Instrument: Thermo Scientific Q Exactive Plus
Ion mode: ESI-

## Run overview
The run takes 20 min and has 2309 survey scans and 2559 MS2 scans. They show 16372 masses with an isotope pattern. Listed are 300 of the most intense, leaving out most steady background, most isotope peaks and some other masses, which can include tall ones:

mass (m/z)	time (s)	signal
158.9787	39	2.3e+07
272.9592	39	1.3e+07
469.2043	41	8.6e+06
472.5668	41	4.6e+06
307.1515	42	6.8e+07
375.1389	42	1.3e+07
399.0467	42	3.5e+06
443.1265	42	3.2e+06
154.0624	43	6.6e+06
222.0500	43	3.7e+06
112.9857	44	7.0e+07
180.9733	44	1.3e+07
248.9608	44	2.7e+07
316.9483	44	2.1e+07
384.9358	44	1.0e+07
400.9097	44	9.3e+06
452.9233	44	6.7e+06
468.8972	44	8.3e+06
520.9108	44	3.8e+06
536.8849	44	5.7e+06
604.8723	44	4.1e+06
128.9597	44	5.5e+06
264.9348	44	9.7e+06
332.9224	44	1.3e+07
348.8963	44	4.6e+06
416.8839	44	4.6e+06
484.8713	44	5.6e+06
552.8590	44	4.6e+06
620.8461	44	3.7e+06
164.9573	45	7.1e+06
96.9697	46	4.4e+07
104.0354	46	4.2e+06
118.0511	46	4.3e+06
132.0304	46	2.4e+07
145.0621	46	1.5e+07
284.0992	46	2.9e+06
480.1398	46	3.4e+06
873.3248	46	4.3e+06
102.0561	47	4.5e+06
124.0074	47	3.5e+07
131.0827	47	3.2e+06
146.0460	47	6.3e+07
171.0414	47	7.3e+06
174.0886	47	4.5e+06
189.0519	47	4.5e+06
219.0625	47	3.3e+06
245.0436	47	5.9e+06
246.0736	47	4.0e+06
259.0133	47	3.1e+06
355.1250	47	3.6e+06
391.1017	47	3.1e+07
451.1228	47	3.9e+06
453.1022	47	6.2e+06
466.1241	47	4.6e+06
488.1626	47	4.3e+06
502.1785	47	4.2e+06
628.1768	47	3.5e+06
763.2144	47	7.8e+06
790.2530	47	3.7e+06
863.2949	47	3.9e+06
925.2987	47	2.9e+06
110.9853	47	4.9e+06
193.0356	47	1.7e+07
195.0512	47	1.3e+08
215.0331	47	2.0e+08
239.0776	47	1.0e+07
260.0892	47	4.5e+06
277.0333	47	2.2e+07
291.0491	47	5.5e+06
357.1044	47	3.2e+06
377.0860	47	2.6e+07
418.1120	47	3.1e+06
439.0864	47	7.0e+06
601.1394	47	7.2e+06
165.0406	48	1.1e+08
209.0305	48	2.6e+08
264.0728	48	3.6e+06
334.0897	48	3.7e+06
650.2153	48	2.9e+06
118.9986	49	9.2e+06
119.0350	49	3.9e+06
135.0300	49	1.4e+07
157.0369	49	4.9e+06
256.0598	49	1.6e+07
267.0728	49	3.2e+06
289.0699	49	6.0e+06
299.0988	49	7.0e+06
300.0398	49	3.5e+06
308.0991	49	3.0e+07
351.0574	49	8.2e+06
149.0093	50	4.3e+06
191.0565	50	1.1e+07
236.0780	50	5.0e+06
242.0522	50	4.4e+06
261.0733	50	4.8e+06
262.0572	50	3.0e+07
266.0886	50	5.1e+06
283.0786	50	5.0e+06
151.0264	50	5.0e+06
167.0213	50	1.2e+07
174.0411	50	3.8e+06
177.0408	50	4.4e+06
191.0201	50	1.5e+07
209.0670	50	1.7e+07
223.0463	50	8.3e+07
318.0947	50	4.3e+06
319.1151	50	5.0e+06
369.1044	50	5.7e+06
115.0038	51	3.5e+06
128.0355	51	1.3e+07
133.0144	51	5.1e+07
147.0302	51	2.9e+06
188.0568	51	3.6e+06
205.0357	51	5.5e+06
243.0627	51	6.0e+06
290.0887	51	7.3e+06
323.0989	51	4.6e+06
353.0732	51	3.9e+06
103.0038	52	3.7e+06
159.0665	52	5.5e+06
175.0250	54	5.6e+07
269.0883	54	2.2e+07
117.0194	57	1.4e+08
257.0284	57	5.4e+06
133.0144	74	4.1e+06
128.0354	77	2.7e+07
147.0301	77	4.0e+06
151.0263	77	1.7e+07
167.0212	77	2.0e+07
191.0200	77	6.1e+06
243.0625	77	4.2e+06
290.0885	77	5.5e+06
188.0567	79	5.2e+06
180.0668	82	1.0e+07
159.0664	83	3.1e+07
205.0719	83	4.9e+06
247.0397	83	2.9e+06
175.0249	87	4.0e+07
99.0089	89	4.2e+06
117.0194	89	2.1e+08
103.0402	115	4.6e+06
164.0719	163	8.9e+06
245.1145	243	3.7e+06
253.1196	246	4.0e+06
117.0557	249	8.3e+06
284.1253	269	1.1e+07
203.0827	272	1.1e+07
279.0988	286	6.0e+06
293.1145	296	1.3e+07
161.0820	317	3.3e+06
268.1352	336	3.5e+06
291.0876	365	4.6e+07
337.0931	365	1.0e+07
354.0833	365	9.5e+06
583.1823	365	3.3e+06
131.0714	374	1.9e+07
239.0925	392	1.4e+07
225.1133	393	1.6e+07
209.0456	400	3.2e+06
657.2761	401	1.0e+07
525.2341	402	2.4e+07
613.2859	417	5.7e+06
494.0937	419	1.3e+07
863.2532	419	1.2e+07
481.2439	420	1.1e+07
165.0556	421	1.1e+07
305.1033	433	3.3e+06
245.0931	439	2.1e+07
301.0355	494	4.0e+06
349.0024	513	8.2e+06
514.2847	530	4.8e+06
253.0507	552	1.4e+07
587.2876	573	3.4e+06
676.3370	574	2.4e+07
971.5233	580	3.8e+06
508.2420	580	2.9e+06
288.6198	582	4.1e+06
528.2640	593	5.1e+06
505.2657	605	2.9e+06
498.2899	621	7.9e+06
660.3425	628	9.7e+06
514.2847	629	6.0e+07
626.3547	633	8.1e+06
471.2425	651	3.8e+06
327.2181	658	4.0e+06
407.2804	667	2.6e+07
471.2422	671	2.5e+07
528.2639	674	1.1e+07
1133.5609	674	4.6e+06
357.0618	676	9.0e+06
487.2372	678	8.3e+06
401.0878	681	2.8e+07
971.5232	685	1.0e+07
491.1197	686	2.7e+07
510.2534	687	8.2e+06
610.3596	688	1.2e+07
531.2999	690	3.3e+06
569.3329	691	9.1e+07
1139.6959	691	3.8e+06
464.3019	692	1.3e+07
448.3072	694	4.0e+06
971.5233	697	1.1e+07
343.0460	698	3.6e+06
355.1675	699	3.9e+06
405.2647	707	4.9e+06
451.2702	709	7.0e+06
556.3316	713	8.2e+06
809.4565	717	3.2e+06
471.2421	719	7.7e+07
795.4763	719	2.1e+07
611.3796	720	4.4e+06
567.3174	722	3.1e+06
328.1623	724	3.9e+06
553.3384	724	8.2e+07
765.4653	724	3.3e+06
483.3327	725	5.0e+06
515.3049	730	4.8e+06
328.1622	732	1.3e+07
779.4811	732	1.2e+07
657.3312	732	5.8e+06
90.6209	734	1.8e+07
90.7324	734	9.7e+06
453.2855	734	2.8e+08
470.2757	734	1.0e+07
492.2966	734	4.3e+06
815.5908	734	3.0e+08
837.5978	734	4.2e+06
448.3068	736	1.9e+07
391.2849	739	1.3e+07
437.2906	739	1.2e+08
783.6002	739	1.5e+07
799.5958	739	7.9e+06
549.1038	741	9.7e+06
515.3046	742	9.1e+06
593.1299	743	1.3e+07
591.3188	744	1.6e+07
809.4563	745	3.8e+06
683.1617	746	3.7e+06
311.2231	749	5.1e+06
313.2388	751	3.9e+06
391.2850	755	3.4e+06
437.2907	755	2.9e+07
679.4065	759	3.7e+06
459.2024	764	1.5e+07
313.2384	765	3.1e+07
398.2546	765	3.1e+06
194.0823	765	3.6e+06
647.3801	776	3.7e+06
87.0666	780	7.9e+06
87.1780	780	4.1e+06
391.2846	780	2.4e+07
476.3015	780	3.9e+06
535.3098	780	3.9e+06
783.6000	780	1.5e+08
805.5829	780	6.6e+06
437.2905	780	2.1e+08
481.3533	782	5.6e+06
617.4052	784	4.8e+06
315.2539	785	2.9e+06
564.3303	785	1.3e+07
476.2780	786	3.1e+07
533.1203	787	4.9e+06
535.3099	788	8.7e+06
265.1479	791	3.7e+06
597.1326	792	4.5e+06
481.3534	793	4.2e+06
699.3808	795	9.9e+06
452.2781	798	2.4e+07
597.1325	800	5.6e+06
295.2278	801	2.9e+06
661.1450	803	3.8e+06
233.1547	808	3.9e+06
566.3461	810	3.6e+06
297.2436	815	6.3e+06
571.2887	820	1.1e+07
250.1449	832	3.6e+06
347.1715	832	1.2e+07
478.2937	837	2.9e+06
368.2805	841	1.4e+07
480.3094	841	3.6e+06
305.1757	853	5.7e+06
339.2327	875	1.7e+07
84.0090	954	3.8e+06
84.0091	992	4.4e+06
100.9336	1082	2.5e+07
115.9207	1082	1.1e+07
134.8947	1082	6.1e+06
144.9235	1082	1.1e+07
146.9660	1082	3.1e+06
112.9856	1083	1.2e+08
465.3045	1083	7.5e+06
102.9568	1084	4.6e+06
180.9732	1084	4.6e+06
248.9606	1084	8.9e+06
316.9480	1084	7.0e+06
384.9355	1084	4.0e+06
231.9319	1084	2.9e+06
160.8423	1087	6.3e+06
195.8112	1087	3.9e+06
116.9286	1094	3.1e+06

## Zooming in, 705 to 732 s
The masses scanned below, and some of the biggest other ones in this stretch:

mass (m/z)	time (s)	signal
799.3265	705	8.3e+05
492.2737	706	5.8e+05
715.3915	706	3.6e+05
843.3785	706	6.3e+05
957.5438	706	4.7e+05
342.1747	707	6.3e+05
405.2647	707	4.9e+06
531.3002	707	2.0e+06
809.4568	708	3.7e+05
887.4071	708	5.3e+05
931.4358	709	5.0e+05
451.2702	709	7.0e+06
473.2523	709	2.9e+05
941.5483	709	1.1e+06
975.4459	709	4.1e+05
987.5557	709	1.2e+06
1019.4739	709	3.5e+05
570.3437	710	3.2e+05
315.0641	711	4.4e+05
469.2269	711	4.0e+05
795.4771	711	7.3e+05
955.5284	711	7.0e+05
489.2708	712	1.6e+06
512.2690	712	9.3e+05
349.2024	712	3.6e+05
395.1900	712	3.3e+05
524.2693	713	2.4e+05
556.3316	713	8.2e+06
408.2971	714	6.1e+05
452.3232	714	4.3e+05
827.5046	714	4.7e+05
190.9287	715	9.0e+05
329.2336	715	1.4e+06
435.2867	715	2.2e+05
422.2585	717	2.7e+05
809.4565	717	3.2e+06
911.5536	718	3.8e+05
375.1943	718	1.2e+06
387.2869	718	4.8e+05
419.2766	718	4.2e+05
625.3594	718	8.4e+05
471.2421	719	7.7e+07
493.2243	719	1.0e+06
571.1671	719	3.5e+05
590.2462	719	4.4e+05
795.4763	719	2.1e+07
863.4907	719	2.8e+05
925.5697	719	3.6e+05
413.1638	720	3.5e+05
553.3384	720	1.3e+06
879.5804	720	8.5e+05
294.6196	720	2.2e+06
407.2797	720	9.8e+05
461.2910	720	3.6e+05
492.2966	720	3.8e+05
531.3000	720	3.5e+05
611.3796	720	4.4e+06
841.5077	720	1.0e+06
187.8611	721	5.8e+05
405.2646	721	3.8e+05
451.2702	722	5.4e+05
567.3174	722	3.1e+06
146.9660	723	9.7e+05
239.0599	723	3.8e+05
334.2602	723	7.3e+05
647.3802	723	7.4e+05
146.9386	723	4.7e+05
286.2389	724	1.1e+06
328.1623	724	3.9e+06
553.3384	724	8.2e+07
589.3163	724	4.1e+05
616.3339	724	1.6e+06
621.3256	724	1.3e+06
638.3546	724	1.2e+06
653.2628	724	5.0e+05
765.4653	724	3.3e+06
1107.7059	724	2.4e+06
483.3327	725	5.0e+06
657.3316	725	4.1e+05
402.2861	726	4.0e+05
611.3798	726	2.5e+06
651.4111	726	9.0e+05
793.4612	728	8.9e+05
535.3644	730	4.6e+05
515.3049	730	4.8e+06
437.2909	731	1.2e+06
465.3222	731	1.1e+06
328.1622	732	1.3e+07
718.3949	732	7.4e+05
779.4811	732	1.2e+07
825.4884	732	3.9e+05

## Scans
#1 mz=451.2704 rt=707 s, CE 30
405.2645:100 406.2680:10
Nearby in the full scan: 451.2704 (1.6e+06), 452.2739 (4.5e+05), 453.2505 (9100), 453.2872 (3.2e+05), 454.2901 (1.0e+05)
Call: The ion is C25H39O7-. Confidence 1.00.

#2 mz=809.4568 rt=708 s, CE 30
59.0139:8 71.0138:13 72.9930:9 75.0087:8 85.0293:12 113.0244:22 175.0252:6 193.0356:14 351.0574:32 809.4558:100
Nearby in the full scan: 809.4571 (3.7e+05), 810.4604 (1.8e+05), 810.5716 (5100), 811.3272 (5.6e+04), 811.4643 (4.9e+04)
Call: No formula scored well. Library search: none.

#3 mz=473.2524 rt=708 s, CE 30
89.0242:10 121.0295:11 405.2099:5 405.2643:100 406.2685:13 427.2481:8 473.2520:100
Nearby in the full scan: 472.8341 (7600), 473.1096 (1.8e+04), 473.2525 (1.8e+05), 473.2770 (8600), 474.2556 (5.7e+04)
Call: The ion is C25H38NaO7-. This ion alone may not settle the call. Confidence 0.98.

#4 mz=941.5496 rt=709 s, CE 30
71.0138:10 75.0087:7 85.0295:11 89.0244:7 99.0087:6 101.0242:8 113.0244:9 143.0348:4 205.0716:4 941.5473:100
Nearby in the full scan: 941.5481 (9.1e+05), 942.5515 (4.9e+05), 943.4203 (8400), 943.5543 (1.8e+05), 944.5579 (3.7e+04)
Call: Fragments: 113.0244 C5H5O3-, 101.0242 C4H5O3-, 89.0244 C3H5O3-, 85.0295 C4H5O2-, 75.0087 C2H3O3-, 71.0138 C3H3O2-. Likely formula C49H82O17 ([M-H]-, ion C49H81O17-). Confidence 0.96.

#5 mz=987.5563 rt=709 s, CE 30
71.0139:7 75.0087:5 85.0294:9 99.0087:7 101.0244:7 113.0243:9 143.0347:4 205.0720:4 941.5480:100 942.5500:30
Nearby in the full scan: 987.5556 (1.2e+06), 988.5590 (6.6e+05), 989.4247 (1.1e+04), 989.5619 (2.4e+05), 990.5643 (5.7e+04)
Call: Elutes with scan 4, and the two masses fit one molecule, C49H82O17, as [M-H]- there and [M+HCOO]- here. That would make the ion C50H83O19-.

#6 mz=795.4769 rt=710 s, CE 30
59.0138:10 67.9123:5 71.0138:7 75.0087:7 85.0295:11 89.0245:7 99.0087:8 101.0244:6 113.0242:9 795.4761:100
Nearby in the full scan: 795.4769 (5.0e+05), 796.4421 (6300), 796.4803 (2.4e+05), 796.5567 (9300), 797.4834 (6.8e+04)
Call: No formula scored well. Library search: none.

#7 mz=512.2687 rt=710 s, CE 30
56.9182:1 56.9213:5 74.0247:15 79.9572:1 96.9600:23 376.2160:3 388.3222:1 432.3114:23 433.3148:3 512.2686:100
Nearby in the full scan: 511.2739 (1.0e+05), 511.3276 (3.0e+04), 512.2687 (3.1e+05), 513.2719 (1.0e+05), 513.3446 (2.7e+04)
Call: Assigned product ions: 432.3114 C26H42NO4-, 96.9600 HO4S-. [M-H]- of C26H43NO7S: Sulfoglycolithocholic acid, CC(CCC(=O)NCC(=O)O)C1CCC2C3CCC4CC(OS(=O)(=O)O)CCC4(C)C3CCC12C. Confidence 0.94.
Possible structures for C26H43NO7S [M-H]- (probability): Sulfoglycolithocholic acid, CC(CCC(=O)NCC(=O)O)C1CCC2C3CCC4CC(OS(=O)(=O)O)CCC4(C)C3CCC12C: 0.94 | none of these: 0.06

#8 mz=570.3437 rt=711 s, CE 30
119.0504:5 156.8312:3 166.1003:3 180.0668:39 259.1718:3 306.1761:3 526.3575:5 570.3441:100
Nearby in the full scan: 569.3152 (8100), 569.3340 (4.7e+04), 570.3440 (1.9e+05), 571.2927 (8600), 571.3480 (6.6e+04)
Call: Fragment formulas: 180.0668 C9H10NO3-, 119.0504 C8H7O-. The ion is C33H48NO7-. Confidence 1.00.

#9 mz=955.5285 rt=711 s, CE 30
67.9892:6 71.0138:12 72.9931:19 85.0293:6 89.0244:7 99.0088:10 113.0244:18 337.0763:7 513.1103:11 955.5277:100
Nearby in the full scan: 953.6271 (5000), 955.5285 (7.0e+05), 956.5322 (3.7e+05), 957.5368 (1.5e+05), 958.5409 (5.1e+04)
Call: Best ion formula, uncertain: C49H79O18-. Confidence 0.80.

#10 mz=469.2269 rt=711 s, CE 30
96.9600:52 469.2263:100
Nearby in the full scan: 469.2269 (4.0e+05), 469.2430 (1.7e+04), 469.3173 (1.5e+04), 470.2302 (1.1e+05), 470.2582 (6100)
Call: Likely formula C24H38O7S ([M-H]-, ion C24H37O7S-). Confidence 0.79.

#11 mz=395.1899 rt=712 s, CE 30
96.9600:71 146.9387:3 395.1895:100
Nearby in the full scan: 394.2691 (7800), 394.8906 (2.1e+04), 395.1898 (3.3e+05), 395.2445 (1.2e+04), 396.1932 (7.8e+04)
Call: [M-H]- of C21H32O5S, probably pregnenolone sulfate, CC(=O)C1CCC2C3CC=C4CC(OS(=O)(=O)O)CCC4(C)C3CCC12C. Confidence 0.75.
Possible structures for C21H32O5S [M-H]- (probability): pregnenolone sulfate, CC(=O)C1CCC2C3CC=C4CC(OS(=O)(=O)O)CCC4(C)C3CCC12C: 0.75 | none of these: 0.25

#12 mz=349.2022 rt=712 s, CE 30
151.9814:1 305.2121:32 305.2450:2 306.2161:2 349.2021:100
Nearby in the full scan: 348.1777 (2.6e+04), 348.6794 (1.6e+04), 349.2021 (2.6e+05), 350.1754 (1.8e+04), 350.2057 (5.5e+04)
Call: Mass differences fit CO2 to 305.2121. Likely formula C20H30O5 ([M-H]-, ion C20H29O5-). Confidence 0.80.
Possible structures for C20H30O5 [M-H]- (probability): CC1C2=CC(=O)OC2(O)CC2C1C(O)CC1C(C)(CO)CCCC21C: 0.37 | none of these: 0.63

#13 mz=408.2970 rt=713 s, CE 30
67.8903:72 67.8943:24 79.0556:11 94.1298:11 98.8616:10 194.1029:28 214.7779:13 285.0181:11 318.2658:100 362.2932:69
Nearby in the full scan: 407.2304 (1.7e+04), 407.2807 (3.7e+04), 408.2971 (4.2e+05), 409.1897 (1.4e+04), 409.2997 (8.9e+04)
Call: Best ion formula, uncertain: C20H42NO7-. This scan alone may not settle the call.

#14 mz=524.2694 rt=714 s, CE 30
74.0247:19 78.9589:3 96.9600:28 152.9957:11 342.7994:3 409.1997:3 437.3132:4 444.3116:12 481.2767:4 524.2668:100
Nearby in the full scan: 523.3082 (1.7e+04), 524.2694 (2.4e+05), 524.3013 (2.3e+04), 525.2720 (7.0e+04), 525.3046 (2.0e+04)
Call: Mass differences fit SO3 to 444.3116. No formula scored well. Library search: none.

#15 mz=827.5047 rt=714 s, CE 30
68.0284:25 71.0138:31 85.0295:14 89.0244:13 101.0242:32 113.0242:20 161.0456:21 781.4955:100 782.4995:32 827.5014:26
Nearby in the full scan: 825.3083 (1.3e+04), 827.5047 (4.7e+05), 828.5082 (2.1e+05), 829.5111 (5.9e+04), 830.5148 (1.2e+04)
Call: No formula scored well. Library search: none.

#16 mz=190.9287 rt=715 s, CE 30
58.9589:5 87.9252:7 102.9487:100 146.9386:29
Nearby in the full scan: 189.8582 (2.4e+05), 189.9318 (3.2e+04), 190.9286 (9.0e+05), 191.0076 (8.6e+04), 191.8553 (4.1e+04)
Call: Likely inorganic or metal-containing ion. Confidence 0.80.

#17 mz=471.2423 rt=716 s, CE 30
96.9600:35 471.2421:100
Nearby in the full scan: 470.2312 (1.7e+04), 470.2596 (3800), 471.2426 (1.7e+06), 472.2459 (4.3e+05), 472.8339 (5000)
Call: Best ion formula, uncertain: C24H39O7S-. Confidence 0.54. Class: Steroids and steroid derivatives.
Possible structures for C24H40O7S [M-H]- (probability): Ursodeoxycholic acid 3-sulfate, CC(CCC(=O)O)C1CCC2C3C(O)CC4CC(OS(=O)(=O)O)CCC4(C)C3CCC12C: 0.08 | CC(CCCOS(=O)(=O)O)C1CCCC2C1C(O)CC1C2C(O)CC2CC(=O)CCC21C: 0.07 | Chenodeoxycholic acid sulfate, CC(CCC(=O)O)C1CCC2C3C(OS(=O)(=O)O)CC4CC(O)CCC4(C)C3CCC12C: 0.05 | 3-Ketopetromyzonol sulfate, CC(CCCOS(=O)(=O)O)C1CCC2C3C(O)CC4CC(=O)CCC4(C)C3CC(O)C12C: 0.04 | CC(CCC(=O)O)C1CCC2C3CCC4CC(O)(OS(=O)(=O)O)CCC4(C)C3CCC12C: 0.03 | none of these: 0.73

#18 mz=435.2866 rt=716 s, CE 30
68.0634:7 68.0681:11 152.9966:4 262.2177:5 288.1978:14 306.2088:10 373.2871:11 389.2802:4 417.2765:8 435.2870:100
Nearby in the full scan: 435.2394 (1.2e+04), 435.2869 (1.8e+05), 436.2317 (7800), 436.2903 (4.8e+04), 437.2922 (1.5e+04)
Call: Mass differences fit H2O to 417.2765, CH2O2 to 389.2802. Fragments: 417.2765 C24H37N2O4-, 389.2802 C23H37N2O3-, 262.2177 C17H28NO-. Best ion formula, uncertain: C24H39N2O5-.

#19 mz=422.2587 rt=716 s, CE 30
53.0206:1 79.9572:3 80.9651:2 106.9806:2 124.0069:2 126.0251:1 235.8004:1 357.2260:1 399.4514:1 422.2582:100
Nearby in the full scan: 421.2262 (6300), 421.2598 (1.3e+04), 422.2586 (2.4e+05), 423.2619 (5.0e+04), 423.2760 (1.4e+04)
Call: Peaks explained: 124.0069 C2H6NO3S-, 106.9806 C2H3O3S-, 80.9651 HO3S-. Likely formula C20H41NO6S ([M-H]-, ion C20H40NO6S-). Confidence 0.79. Class: Fatty Acyls.

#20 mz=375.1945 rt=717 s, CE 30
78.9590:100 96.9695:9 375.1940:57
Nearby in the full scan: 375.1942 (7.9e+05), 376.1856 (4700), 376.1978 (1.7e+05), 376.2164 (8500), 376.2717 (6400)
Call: Likely formula C18H33O6P ([M-H]-, ion C18H32O6P-). Confidence 0.75.

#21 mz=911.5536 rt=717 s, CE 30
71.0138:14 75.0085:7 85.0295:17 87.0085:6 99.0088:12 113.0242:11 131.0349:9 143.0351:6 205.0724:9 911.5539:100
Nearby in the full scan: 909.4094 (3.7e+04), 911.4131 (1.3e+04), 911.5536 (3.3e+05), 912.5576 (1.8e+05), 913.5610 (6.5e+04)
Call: No formula scored well. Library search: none.

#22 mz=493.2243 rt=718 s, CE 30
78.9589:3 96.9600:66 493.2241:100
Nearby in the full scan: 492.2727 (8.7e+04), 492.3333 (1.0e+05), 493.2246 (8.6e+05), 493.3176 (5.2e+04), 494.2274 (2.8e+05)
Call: Tentatively Ursodeoxycholic acid 3-sulfate, CC(CCC(=O)O)C1CCC2C3C(O)CC4CC(OS(=O)(=O)O)CCC4(C)C3CCC12C or a related isomer (C24H40O7S, [M+Na-2H]-). This ion alone may not settle the call. Confidence 0.62.

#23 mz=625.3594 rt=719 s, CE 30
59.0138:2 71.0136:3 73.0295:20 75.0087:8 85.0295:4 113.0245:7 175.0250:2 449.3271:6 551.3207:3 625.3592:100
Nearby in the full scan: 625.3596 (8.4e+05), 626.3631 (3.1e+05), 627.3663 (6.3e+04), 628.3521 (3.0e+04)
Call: Assigned product ions: 113.0245 C5H5O3-, 75.0087 C2H3O3-, 73.0295 C3H5O2-. The ion is C33H53O11-. Confidence 0.96.

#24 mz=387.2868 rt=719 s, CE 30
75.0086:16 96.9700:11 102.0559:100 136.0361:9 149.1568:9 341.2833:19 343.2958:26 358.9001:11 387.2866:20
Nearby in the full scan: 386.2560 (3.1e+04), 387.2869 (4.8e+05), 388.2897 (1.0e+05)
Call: Mass differences fit CO2 to 343.2958. Peaks explained: 343.2958 C19H39N2O3-, 102.0559 C4H8NO2-. Best ion formula, uncertain: C20H39N2O5-. Confidence 0.66.

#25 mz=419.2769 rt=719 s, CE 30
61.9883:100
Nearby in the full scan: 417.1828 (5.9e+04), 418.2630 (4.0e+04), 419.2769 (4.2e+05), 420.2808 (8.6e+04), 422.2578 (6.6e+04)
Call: Best ion formula, uncertain: C20H39N2O7-. This scan alone may not settle the call. Confidence 0.73.

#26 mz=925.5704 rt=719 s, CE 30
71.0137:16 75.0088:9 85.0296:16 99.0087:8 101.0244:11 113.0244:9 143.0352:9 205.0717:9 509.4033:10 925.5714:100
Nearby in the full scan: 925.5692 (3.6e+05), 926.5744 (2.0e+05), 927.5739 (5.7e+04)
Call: No formula scored well. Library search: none.

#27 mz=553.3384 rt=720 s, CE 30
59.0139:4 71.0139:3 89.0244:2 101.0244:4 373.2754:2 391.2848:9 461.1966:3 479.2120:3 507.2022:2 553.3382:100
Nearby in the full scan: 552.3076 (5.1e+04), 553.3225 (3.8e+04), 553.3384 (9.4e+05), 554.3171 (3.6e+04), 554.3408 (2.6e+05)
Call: Mass differences fit C6H10O5 to 391.2848, C6H12O6 to 373.2754. Assigned product ions: 391.2848 C24H39O4-, 373.2754 C24H37O3-, 101.0244 C4H5O3-, 89.0244 C3H5O3-, 71.0139 C3H3O2-, 59.0139 C2H3O2-. Tentatively CC(CCC(=O)O)C1CCC2C3CCC4CC(OC5OC(CO)C(O)C(O)C5O)CCC4(C)C3CC(O)C12C or a related isomer (C30H50O9, [M-H]-). Confidence 0.51. Class: Steroids and steroid derivatives.
Possible structures for C30H50O9 [M-H]- (probability): CC(CCC(=O)O)C1CCC2C3CCC4CC(OC5OC(CO)C(O)C(O)C5O)CCC4(C)C3CC(O)C12C: 0.09 | CC(CCC(=O)O)C1CCC2C3CC(OC4OC(CO)C(O)C(O)C4O)C4CC(O)CCC4(C)C3CCC12C: 0.09 | chenodeoxycholic acid-3-O-glucoside, CC(CCC(=O)O)C1CCC2C3C(O)CC4CC(OC5OC(CO)C(O)C(O)C5O)CCC4(C)C3CCC12C: 0.09 | none of these: 0.73

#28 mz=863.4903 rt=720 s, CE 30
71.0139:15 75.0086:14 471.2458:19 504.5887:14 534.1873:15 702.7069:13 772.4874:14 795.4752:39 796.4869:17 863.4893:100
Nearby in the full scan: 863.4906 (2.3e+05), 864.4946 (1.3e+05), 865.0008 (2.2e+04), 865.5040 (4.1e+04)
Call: Best ion formula, uncertain: C43H72N2NaO14-. This ion alone may not settle the call. Confidence 0.69.

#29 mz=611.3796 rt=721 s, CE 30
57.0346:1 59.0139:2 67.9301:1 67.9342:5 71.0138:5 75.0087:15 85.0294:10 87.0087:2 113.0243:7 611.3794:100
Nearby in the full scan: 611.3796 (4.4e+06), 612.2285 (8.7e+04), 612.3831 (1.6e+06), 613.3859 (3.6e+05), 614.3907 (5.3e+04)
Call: Peaks explained: 113.0243 C5H5O3-, 87.0087 C3H3O3-, 85.0294 C4H5O2-, 75.0087 C2H3O3-, 71.0138 C3H3O2-, 59.0139 C2H3O2-. Best ion formula, uncertain: C33H55O10-. Confidence 0.60.
Possible structures for C33H56O10 [M-H]- (probability): cholestane-3,7,12,25-tetrol-3-glucuronide, CC(CCCC(C)(C)O)C1CCC2C3C(O)CC4CC(OC5OC(C(=O)O)C(O)C(O)C5O)CCC4(C)C3CC(O)C12C: 0.14 | CC(C)C(CCC(C)C1CC(O)C2C3CC(O)C4CC(O)CCC4(C)C3CCC12C)OC1OC(C(=O)O)C(O)C(O)C1O (in silico): 0.06 | none of these: 0.80

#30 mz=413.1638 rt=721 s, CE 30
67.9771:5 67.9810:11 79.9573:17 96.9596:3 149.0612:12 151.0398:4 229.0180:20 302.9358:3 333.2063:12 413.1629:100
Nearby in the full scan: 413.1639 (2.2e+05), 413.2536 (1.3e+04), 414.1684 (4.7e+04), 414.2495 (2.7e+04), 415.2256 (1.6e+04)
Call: Mass differences fit SO3 to 333.2063. The ion is C20H29O7S-. This scan alone may not settle the call. Confidence 0.93.

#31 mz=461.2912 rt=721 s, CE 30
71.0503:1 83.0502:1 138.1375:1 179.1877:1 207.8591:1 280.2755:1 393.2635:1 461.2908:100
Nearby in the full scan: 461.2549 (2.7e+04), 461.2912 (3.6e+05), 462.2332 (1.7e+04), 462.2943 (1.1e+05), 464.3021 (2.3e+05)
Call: Assigned product ions: 393.2635 C23H37O5-, 83.0502 C5H7O-, 71.0503 C4H7O-. Best ion formula, uncertain: C27H41O6-.

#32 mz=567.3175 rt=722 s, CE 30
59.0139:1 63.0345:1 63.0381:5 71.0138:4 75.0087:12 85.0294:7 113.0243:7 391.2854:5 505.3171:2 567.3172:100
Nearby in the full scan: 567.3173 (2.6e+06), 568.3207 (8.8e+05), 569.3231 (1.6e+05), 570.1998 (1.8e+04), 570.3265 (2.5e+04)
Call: Mass differences fit C6H8O6 to 391.2854. Assigned product ions: 505.3171 C29H45O7-, 391.2854 C24H39O4-, 113.0243 C5H5O3-, 85.0294 C4H5O2-, 75.0087 C2H3O3-, 71.0138 C3H3O2-. Tentatively chenodeoxycholoyl-24-O-(beta-glucuronate), CC(CCC(=O)OC1OC(C(=O)O)C(O)C(O)C1O)C1CCC2C3C(O)CC4CC(O)CCC4(C)C3CCC12C or a related isomer (C30H48O10, [M-H]-). Confidence 0.52. Class: Steroids and steroid derivatives.
Possible structures for C30H48O10 [M-H]- (probability): chenodeoxycholoyl-24-O-(beta-glucuronate), CC(CCC(=O)OC1OC(C(=O)O)C(O)C(O)C1O)C1CCC2C3C(O)CC4CC(O)CCC4(C)C3CCC12C: 0.23 | deoxycholoyl-24-O-(beta-glucuronate), CC(CCC(=O)OC1OC(C(=O)O)C(O)C(O)C1O)C1CCC2C3CCC4CC(O)CCC4(C)C3CC(O)C12C: 0.10 | hyodeoxycholoyl-24-O-(beta-glucuronate), CC(CCC(=O)OC1OC(C(=O)O)C(O)C(O)C1O)C1CCC2C3CC(O)C4CC(O)CCC4(C)C3CCC12C: 0.08 | hyodeoxycholate 6-O-(beta-glucuronate), CC(CCC(=O)O)C1CCC2C3CC(OC4OC(C(=O)O)C(O)C(O)C4O)C4CC(O)CCC4(C)C3CCC12C: 0.07 | none of these: 0.52

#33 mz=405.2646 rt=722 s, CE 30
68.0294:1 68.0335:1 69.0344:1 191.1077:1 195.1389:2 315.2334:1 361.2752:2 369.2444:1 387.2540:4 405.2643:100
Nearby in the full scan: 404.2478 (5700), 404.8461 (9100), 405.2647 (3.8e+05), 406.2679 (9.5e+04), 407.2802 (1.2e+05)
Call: Assigned ions: 387.2540 C24H35O4-, 369.2444 C24H33O3-, 361.2752 C23H37O3-, 195.1389 C12H19O2-. The ion is C24H37O5-. Confidence 1.00.

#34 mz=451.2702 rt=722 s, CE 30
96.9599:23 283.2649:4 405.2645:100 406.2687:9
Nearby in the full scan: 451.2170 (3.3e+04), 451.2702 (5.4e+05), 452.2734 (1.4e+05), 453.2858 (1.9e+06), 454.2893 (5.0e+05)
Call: Assigned ions: 405.2645 C24H37O5-, 283.2649 C18H35O2-. The ion is C25H39O7-. Confidence 0.98.

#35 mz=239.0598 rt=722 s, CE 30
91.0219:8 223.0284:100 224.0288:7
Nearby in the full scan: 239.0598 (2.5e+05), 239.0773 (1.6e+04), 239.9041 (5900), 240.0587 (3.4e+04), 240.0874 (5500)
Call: Ranked ion formulas (unconfirmed): C8H15O6S- 0.85. Top candidate: [M-H]- of C8H16O6S. If C8H15O6S-: fragments: 223.0284 C7H11O6S-, 91.0219 C3H7OS-. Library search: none.

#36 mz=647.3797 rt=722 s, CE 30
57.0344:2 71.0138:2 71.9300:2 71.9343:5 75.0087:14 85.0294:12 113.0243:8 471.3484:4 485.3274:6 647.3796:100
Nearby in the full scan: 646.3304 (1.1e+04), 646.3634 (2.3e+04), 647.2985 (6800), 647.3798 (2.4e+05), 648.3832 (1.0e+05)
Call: Neutral losses: C6H8O6 (an anhydro-hexuronic acid) to 471.3484. Characteristic ions: 113.0243 hexuronic-acid or hexose ring fragment. [M-H]- of C36H56O10. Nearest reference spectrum Olean-12-en-28-oic acid, 3-(beta-D-glucopyranuronosyloxy)-23-hydroxy-, (3beta,5xi,9xi,18xi)-, CC1(C)CCC2(C(=O)O)CCC3(C)C(=CCC4C5(C)CCC(OC6OC(C(=O)O)C(O)C(O)C6O)C(C)(CO)C5CCC43C)C2C1; the fit is partial, so an isomer is as likely.

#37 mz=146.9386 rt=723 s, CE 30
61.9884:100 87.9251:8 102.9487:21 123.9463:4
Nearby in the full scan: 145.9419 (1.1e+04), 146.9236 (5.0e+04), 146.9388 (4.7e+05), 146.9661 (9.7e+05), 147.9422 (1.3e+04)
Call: Likely inorganic or metal-containing ion. Confidence 0.80. The spectrum may be mixed.

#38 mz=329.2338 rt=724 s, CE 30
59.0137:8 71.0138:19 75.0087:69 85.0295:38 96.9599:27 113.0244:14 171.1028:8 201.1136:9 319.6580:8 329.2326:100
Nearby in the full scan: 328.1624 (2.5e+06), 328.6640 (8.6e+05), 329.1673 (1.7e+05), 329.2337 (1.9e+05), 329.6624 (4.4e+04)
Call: Assigned product ions: 113.0244 C5H5O3-, 85.0295 C4H5O2-, 75.0087 C2H3O3-, 71.0138 C3H3O2-. The ion is C18H33O5-. Confidence 0.96.

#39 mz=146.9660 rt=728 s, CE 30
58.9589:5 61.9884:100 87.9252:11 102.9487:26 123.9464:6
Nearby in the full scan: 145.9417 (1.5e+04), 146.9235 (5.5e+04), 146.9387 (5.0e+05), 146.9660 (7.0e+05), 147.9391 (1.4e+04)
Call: Likely inorganic or metal-containing ion. This scan alone may not settle the call. Confidence 0.78.

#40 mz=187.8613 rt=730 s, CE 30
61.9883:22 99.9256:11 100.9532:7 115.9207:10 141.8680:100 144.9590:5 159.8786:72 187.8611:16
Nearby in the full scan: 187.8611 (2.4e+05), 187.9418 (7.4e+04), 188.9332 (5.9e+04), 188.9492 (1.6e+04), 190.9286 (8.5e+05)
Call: Likely inorganic or metal-containing ion. Confidence 0.80.

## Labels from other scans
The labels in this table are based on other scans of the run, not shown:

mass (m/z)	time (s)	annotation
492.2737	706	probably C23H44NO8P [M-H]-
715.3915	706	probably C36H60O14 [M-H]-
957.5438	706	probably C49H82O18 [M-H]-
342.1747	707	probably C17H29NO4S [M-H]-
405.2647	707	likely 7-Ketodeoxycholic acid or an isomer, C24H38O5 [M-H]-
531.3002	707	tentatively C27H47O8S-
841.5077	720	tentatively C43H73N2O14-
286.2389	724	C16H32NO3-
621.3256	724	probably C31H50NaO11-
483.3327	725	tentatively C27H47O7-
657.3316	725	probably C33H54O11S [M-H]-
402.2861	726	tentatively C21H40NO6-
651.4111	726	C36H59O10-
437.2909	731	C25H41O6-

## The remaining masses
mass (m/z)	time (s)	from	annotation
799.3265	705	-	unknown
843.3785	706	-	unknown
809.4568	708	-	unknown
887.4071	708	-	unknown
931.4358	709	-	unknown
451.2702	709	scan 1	C25H39O7-
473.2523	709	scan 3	probably C25H38NaO7-
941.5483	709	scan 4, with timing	probably [M-H]- of the molecule that gives 987.5557 (C49H82O17)
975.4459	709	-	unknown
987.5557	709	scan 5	probably C49H82O17 [M+HCOO]-
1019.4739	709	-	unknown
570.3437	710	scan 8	C33H48NO7-
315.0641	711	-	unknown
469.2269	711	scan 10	probably C24H38O7S [M-H]-
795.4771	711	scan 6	unknown
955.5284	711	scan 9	tentatively C49H79O18-
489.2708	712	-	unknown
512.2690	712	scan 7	Sulfoglycolithocholic acid, C26H43NO7S [M-H]-
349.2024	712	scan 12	probably C20H30O5 [M-H]-
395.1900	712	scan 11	likely pregnenolone sulfate, C21H32O5S [M-H]-
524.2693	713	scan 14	unknown
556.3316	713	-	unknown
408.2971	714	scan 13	tentatively C20H42NO7-
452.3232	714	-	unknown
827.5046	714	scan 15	unknown
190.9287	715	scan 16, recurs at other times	probably an inorganic or metal-containing ion (perhaps background, or a peak's tail)
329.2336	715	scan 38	C18H33O5-
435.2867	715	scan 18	tentatively C24H39N2O5-
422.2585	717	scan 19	probably C20H41NO6S [M-H]-
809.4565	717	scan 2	unknown
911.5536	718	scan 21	unknown
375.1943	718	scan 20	probably C18H33O6P [M-H]-
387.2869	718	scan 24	tentatively C20H39N2O5-
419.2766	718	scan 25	tentatively C20H39N2O7-
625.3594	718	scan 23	C33H53O11-
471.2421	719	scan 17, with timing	probably [M-H]- of the molecule that gives 493.2243 (tentatively Ursodeoxycholic acid 3-sulfate or an isomer)
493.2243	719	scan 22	tentatively Ursodeoxycholic acid 3-sulfate or an isomer, C24H40O7S [M+Na-2H]-
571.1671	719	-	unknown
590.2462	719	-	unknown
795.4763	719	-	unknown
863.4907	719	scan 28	tentatively C43H72N2NaO14-
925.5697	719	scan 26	unknown
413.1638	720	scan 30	probably C20H29O7S-
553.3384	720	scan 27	tentatively CC(CCC(=O)O)C1CCC2C3CCC4CC(OC5OC(CO)C(O)C(O)C5O)CCC4(C)C3CC(O)C12C or an isomer, C30H50O9 [M-H]-
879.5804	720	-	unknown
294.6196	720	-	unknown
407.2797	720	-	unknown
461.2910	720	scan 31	tentatively C27H41O6-
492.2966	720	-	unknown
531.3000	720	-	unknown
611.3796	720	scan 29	tentatively C33H55O10-
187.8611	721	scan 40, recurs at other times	probably an inorganic or metal-containing ion (perhaps background, or a peak's tail)
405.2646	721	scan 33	C24H37O5-
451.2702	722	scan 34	C25H39O7-
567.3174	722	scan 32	tentatively chenodeoxycholoyl-24-O-(beta-glucuronate) or an isomer, C30H48O10 [M-H]-
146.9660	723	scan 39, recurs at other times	probably an inorganic or metal-containing ion (perhaps background, or a peak's tail)
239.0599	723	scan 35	unknown
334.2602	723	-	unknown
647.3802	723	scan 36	tentatively Olean-12-en-28-oic acid, 3-(beta-D-glucopyranuronosyloxy)-23-hydroxy-, (3beta,5xi,9xi,18xi)- or an isomer, C36H56O10 [M-H]-
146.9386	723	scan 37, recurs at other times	probably an inorganic or metal-containing ion (perhaps background, or a peak's tail)
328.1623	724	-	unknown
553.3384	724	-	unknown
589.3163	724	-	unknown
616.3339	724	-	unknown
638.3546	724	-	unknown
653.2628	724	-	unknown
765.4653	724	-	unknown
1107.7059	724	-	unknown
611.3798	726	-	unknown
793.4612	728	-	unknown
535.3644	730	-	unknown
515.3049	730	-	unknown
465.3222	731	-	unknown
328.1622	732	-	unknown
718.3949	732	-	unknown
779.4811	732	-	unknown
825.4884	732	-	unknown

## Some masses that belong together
- At 709 s, 2 masses probably come from one molecule, C49H82O17: 987.5557 [M+HCOO]- and 941.5483 [M-H]-.
- At 719 s, 2 masses probably come from one molecule, tentatively Ursodeoxycholic acid 3-sulfate or an isomer (C24H40O7S): 493.2243 [M+Na-2H]- and 471.2421 [M-H]-.